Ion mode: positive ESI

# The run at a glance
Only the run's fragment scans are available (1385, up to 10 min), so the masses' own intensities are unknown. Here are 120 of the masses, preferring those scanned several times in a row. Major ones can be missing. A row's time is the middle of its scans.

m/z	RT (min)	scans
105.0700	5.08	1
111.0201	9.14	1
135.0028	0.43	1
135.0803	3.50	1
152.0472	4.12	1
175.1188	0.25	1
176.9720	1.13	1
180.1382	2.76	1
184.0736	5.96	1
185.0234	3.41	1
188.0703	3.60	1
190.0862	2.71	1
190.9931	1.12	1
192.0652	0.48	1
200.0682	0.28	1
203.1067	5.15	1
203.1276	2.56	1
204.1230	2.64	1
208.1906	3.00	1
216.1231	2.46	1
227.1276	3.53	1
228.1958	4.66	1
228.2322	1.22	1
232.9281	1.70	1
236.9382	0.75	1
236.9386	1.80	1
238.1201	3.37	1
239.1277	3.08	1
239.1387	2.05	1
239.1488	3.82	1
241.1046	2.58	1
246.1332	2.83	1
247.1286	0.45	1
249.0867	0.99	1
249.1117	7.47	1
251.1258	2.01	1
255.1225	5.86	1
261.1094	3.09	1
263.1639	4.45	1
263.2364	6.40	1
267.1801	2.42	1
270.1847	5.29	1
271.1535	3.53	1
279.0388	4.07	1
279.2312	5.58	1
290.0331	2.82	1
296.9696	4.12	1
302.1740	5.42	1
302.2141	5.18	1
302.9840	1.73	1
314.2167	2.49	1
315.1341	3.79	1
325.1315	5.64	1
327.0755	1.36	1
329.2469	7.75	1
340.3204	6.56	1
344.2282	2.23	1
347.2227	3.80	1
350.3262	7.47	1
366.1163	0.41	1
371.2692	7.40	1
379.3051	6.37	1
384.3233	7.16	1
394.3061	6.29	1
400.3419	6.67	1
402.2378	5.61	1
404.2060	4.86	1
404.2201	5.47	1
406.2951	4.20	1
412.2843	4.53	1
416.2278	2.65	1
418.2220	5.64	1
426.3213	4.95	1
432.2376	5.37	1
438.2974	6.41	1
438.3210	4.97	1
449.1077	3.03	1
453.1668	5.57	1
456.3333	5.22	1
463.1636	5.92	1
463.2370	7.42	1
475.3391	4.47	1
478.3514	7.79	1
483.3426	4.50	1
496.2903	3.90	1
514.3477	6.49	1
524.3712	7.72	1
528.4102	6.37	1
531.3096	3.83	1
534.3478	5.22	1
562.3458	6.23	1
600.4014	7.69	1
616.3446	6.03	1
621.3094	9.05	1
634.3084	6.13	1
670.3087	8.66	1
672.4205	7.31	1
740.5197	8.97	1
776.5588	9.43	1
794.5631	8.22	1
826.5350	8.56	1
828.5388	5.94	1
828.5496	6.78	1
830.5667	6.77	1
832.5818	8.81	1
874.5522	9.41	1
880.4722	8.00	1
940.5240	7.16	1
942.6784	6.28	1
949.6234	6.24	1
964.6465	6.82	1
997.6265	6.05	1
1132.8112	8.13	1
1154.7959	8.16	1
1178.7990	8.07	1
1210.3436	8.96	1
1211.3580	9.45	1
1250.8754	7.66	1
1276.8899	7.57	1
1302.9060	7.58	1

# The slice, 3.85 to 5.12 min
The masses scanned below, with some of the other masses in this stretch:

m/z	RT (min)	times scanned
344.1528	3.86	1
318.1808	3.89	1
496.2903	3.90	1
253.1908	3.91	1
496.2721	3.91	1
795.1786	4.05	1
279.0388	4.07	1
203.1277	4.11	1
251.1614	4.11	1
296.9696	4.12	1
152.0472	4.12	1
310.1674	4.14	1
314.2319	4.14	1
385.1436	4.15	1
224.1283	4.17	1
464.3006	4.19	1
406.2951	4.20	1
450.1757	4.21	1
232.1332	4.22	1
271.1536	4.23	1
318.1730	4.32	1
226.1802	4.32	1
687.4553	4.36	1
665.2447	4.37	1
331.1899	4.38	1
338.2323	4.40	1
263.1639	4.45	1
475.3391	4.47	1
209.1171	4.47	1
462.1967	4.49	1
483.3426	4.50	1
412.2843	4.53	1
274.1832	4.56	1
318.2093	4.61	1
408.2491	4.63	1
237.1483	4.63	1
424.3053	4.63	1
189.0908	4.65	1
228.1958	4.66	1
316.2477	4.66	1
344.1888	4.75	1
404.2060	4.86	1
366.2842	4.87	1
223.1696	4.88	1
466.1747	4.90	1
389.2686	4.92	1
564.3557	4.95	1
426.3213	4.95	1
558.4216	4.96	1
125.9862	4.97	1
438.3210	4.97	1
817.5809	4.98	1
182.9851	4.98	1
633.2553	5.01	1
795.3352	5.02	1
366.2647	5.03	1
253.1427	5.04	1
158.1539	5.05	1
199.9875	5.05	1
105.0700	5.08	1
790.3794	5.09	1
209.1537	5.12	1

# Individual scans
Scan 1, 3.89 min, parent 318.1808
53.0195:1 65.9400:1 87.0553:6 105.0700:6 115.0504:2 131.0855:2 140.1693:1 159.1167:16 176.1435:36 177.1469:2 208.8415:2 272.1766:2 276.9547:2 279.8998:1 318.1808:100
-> Best formula C17H23N3O3 as [M+H]+; not identified further.
Peak formulas, by exact mass:
  318.1808: C17H24N3O3+ (precursor)
  272.1766: C16H22N3O+
  176.1435: C12H18N+
  159.1167: C12H15+
  131.0855: C10H11+
  115.0504: C4H7N2O2+
  105.0700: C8H9+
  87.0553: C3H7N2O+

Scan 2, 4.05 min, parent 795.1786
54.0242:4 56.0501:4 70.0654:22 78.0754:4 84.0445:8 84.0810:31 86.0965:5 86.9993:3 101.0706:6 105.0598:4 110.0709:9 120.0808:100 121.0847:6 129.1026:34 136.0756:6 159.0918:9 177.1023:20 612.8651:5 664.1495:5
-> Small ions: 159.0918 C10H11N2+, 136.0756 C8H10NO+, 129.1026 C6H13N2O+, 120.0808 C8H10N+, 110.0709 C5H8N3+, 101.0706 C4H9N2O+, 86.0965 C5H12N+, 84.0810 C5H10N+, 84.0445 C4H6NO+, 70.0654 C4H8N+. Commonly read as 120.0808 (phenylalanine immonium), 84.0810 (lysine or pipecolate immonium), 70.0654 (proline immonium), though other structures fit.

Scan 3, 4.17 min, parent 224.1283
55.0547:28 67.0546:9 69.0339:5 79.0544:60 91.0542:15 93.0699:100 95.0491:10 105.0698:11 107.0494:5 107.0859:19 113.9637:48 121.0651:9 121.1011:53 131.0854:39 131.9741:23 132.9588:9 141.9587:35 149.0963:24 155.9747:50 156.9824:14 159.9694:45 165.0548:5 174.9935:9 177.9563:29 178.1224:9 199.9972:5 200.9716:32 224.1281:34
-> Ion formula C12H18NO3+; adduct and structure open. Estimated probability 0.99.
Peak formulas, by exact mass:
  224.1281: C12H18NO3+ (precursor)
  178.1224: C11H16NO+
  165.0548: C9H9O3+
  149.0963: C10H13O+
  131.0854: C10H11+
  121.1011: C9H13+
  121.0651: C8H9O+
  107.0859: C8H11+
  107.0494: C7H7O+
  105.0698: C8H9+
  95.0491: C6H7O+
  93.0699: C7H9+
  91.0542: C7H7+
  79.0544: C6H7+
  69.0339: C4H5O+
  67.0546: C5H7+
  55.0547: C4H7+

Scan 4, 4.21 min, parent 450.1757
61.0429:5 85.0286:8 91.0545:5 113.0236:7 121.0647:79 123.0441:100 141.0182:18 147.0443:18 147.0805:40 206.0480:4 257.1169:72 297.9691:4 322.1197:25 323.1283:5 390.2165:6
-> Ion C22H28NO9+, likely [M+NH4]+ of C22H24O9; structure open. Estimated probability 0.97.
Peak formulas, by exact mass:
  323.1283: C20H19O4+
  322.1197: C20H18O4+•
  257.1169: C16H17O3+
  147.0805: C10H11O+
  147.0443: C9H7O2+
  141.0182: C6H5O4+
  123.0441: C7H7O2+
  121.0647: C8H9O+
  113.0236: C5H5O3+
  91.0545: C7H7+
  85.0286: C4H5O2+

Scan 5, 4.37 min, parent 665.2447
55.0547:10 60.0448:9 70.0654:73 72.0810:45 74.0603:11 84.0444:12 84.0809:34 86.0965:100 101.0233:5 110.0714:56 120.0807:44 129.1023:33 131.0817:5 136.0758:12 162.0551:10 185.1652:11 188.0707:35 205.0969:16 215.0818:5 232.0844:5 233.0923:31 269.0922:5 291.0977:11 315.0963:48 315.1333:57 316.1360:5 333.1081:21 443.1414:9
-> Small ions: 136.0758 C8H10NO+, 131.0817 C5H11N2O2+, 129.1023 C6H13N2O+, 120.0807 C8H10N+, 110.0714 C5H8N3+, 86.0965 C5H12N+, 84.0809 C5H10N+, 84.0444 C4H6NO+, 74.0603 C3H8NO+, 72.0810 C4H10N+, 70.0654 C4H8N+, 60.0448 C2H6NO+, 55.0547 C4H7+. Commonly read as 120.0807 (phenylalanine immonium), 110.0714 (histidine immonium), 86.0965 (leucine or isoleucine immonium), though other structures fit.

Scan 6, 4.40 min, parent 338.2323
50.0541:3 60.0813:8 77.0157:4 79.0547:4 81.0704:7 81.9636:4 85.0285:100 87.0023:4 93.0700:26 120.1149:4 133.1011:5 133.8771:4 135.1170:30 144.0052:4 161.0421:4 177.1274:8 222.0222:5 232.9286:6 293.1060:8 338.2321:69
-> Ion formula C19H32NO4+; adduct and structure open. Estimated probability 1.00.
Peak formulas, by exact mass:
  338.2321: C19H32NO4+ (precursor)
  177.1274: C12H17O+
  135.1170: C10H15+
  133.1011: C10H13+
  93.0700: C7H9+
  85.0285: C4H5O2+
  81.0704: C6H9+
  60.0813: C3H10N+

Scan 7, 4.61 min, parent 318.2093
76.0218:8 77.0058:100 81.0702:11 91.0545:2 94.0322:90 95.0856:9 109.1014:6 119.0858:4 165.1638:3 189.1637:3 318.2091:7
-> Ion formula C16H32NO3S+; adduct and structure open. Estimated probability 0.91.
Peak formulas, by exact mass:
  318.2091: C16H32NO3S+ (precursor)
  109.1014: C8H13+
  95.0856: C7H11+
  94.0322: C2H8NOS+
  81.0702: C6H9+
  77.0058: C2H5OS+
  76.0218: C2H6NS+

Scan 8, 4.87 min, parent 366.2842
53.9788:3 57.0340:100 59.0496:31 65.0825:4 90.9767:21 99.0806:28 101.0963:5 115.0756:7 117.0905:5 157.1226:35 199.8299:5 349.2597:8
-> Ion C18H40NO6+, likely [M+NH4]+ of C18H36O6; structure open. Estimated probability 0.98.
Structure candidates for C18H36O6 [M+NH4]+, most likely first:
  C=CCOCC(C)OCC(C)OCC(C)OCC(C)OCC(C)O: 38%
  C=CCOC(C)COC(C)COC(C)COC(C)COC(C)CO: 17%
  CC1COC(C)COC(C)COC(C)COC(C)COC(C)CO1: 16%
  other: 29%
Peak formulas, by exact mass:
  349.2597: C18H37O6+
  157.1226: C9H17O2+
  117.0905: C6H13O2+
  115.0756: C6H11O2+
  101.0963: C6H13O+
  99.0806: C6H11O+
  59.0496: C3H7O+
  57.0340: C3H5O+

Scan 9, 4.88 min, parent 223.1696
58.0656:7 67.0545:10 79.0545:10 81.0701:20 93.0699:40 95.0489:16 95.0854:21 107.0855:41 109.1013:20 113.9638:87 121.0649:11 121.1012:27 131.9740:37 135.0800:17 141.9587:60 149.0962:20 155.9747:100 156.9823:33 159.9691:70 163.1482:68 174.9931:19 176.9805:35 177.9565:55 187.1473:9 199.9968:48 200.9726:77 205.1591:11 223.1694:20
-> Ion formula probably C14H23O2+. May be an in-source fragment. Some main peaks are unassigned, so the spectrum may be mixed.

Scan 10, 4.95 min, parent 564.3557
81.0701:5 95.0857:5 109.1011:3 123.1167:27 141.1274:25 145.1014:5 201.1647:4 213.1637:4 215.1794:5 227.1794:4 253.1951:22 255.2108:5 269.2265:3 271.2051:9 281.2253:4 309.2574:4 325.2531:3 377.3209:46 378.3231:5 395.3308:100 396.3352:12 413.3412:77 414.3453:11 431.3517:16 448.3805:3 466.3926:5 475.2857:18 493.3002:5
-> Ion C28H54NO8S+, likely [M+NH4]+ of C28H50O8S; structure open.

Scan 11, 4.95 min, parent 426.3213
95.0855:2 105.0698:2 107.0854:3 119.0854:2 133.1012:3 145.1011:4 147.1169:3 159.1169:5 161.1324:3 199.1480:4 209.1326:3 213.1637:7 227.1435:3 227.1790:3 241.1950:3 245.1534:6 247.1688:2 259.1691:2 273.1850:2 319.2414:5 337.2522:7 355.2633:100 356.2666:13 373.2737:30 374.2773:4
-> [M+NH4]+ of cholic acid (C24H40O5); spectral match. CC(CCC(=O)O)C1CCC2C3C(O)CC4CC(O)CCC4(C)C3CC(O)C12C Stereochemistry is not determined.
Peak formulas, by exact mass:
  373.2737: C24H37O3+
  355.2633: C24H35O2+
  337.2522: C24H33O+
  227.1790: C17H23+
  227.1435: C16H19O+
  213.1637: C16H21+
  209.1326: C16H17+
  199.1480: C15H19+
  161.1324: C12H17+
  159.1169: C12H15+
  147.1169: C11H15+
  145.1011: C11H13+
  133.1012: C10H13+
  119.0854: C9H11+
  107.0854: C8H11+
  105.0698: C8H9+
  95.0855: C7H11+

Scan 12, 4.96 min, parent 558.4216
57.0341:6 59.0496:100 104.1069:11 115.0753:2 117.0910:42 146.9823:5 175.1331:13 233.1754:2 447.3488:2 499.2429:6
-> [M+NH4]+ of C27H56O10, probably PPG (9), CC(O)COC(C)COC(C)COC(C)COC(C)COC(C)COC(C)COC(C)COC(C)CO. Estimated probability 0.77.
Structure candidates for C27H56O10 [M+NH4]+, most likely first:
  PPG (9), CC(O)COC(C)COC(C)COC(C)COC(C)COC(C)COC(C)COC(C)COC(C)CO: 77%
  other: 23%
Peak formulas, by exact mass:
  175.1331: C9H19O3+
  117.0910: C6H13O2+
  59.0496: C3H7O+
  57.0341: C3H5O+

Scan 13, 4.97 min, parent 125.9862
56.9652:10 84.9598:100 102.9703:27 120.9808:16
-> Reads as calcium adduct ion (CaC3H4NO2+). Estimated probability 0.65.

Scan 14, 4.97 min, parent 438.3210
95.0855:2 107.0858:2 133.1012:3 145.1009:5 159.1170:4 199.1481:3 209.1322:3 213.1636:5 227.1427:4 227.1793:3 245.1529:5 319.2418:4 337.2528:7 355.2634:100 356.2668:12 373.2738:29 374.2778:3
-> Ion formula probably C25H44NO5+. Estimated probability 0.59.
Peak formulas, by exact mass:
  373.2738: C24H37O3+
  355.2634: C24H35O2+
  337.2528: C24H33O+
  213.1636: C16H21+
  159.1170: C12H15+
  145.1009: C11H13+

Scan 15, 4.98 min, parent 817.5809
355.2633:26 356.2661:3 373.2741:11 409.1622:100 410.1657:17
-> Elutes with scan 11, and together they fit one molecule, C24H40O5, as [M+NH4]+ there and [2M+H]+ here. So this ion is probably C48H81O10+.

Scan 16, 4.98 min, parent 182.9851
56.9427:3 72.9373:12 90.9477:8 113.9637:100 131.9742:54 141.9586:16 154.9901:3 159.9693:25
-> Reads as inorganic or metal-containing ion. Estimated probability 0.80.

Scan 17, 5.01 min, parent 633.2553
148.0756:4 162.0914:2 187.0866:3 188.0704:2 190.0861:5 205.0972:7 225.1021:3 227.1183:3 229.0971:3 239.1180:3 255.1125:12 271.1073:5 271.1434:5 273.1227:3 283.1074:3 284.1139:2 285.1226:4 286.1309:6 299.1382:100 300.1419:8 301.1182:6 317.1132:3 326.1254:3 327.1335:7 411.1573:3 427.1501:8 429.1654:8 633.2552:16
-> Ion formula probably C33H37N4O9+. Estimated probability 0.66.
Peak formulas, by exact mass:
  633.2552: C33H37N4O9+ (precursor)
  429.1654: C22H25N2O7+
  427.1501: C22H23N2O7+
  327.1335: C18H19N2O4+
  301.1182: C16H17N2O4+
  299.1382: C17H19N2O3+
  285.1226: C16H17N2O3+
  271.1434: C16H19N2O2+
  271.1073: C15H15N2O3+
  255.1125: C15H15N2O2+
  205.0972: C11H13N2O2+
  190.0861: C11H12NO2+

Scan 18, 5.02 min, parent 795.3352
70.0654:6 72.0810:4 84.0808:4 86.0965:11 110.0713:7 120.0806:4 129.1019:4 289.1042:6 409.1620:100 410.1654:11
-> Small ions: 110.0713 C5H8N3+, 86.0965 C5H12N+, 70.0654 C4H8N+.

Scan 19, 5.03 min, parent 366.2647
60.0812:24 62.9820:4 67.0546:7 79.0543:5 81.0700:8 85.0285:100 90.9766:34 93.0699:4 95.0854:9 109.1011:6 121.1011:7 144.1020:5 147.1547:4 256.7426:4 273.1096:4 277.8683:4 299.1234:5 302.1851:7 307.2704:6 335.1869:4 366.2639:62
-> A weak lead: CAR 14:3, C21H35NO4, [M+H]+. Estimated probability 0.65.
Peak formulas, by exact mass:
  366.2639: C21H36NO4+ (precursor)
  144.1020: C7H14NO2+
  121.1011: C9H13+
  109.1011: C8H13+
  95.0854: C7H11+
  93.0699: C7H9+
  85.0285: C4H5O2+
  81.0700: C6H9+
  79.0543: C6H7+
  67.0546: C5H7+
  60.0812: C3H10N+

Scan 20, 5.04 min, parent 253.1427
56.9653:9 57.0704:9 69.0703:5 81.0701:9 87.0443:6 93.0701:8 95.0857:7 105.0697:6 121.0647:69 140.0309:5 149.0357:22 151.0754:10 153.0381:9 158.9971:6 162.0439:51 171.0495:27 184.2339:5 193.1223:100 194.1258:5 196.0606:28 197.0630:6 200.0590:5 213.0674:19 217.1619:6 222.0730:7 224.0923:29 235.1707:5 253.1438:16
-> Ion C14H21O4+, likely [M+H]+ of C14H20O4; structure open. A better scan would help confirm this. Estimated probability 0.89.
Peak formulas, by exact mass:
  253.1438: C14H21O4+ (precursor)
  193.1223: C12H17O2+
  151.0754: C9H11O2+
  121.0647: C8H9O+
  105.0697: C8H9+
  95.0857: C7H11+
  93.0701: C7H9+
  87.0443: C4H7O2+
  81.0701: C6H9+
  69.0703: C5H9+
  57.0704: C4H9+

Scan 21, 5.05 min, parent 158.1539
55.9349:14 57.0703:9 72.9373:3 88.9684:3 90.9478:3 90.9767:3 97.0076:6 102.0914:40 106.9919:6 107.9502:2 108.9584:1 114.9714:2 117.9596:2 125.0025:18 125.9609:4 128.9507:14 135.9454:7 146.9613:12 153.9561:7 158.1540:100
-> Ion C9H20NO+, likely [M+H]+ of C9H19NO; structure open.

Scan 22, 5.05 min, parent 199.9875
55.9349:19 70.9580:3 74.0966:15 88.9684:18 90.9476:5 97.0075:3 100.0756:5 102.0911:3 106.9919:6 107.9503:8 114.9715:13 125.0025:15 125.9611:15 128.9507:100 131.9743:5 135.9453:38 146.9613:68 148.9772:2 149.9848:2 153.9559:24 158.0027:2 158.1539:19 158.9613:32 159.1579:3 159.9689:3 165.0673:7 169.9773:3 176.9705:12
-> Reads as inorganic or metal-containing ion. Estimated probability 0.80.

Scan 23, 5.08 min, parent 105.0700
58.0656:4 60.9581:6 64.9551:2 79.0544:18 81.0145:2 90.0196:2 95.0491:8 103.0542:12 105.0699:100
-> Ion formula C8H9+; adduct and structure open. A better scan would help confirm this.

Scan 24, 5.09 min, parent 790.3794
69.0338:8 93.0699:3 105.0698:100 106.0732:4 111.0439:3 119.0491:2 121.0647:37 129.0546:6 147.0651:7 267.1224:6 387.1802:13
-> Ion formula probably C44H56NO12+. Another ion of the same compound would help confirm this. Estimated probability 0.71.
Peak formulas, by exact mass:
  387.1802: C22H27O6+
  267.1224: C14H19O5+
  147.0651: C6H11O4+
  129.0546: C6H9O3+
  121.0647: C8H9O+
  105.0698: C8H9+
  69.0338: C4H5O+

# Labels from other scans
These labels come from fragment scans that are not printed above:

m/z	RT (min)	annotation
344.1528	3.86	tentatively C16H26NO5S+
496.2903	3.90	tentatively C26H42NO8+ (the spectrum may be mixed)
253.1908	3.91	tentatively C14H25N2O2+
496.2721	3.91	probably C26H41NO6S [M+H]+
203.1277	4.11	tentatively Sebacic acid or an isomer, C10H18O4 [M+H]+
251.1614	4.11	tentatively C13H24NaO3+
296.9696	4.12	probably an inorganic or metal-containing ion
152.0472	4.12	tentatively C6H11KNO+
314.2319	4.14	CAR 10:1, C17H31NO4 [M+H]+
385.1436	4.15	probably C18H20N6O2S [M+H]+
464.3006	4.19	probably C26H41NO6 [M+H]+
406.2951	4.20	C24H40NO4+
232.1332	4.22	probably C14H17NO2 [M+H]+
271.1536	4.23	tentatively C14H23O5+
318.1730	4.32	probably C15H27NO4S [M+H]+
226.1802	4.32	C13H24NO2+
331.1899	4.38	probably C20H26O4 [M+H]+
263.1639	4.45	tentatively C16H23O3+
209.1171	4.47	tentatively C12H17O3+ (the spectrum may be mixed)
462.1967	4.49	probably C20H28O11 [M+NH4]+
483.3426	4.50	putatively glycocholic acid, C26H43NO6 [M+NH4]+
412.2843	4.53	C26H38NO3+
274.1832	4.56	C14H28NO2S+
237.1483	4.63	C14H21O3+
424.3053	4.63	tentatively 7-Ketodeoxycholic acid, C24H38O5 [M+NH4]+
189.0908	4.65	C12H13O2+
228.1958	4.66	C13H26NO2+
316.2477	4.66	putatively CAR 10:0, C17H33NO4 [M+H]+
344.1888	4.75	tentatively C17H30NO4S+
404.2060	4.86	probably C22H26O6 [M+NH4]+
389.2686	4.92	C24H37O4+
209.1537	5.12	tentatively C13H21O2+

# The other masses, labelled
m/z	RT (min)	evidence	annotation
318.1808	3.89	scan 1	probably C17H23N3O3 [M+H]+
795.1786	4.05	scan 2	unknown
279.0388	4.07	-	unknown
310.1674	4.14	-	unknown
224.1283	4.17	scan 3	C12H18NO3+
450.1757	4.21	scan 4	probably C22H24O9 [M+NH4]+
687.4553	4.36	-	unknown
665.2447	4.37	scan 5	unknown
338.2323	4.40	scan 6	C19H32NO4+
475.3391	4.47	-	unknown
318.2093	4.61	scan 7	C16H32NO3S+
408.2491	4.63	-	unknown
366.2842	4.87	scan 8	probably C18H36O6 [M+NH4]+
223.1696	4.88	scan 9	tentatively C14H23O2+ (the spectrum may be mixed)
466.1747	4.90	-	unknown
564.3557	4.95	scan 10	probably C28H50O8S [M+NH4]+
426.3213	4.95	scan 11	putatively cholic acid, C24H40O5 [M+NH4]+
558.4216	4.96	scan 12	likely PPG (9), C27H56O10 [M+NH4]+, usually a lab contaminant
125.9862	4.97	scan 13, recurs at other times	probably a calcium adduct ion (perhaps background, or a peak's tail)
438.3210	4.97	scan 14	tentatively C25H44NO5+
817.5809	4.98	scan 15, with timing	probably [2M+H]+ of the molecule that gives 426.3213 (putatively cholic acid)
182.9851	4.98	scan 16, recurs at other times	probably an inorganic or metal-containing ion (perhaps background, or a peak's tail)
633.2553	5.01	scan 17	tentatively C33H37N4O9+
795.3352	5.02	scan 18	unknown
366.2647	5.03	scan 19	tentatively CAR 14:3, C21H35NO4 [M+H]+
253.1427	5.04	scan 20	probably C14H20O4 [M+H]+
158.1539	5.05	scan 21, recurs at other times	probably C9H19NO [M+H]+ (perhaps background, or a peak's tail)
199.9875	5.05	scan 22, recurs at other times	probably an inorganic or metal-containing ion (perhaps background, or a peak's tail)
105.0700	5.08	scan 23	probably C8H9+
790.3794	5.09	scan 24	tentatively C44H56NO12+

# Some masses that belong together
- At 4.95 min, 2 masses probably come from one molecule, putatively cholic acid (C24H40O5): 426.3213 [M+NH4]+ and 817.5809 [2M+H]+.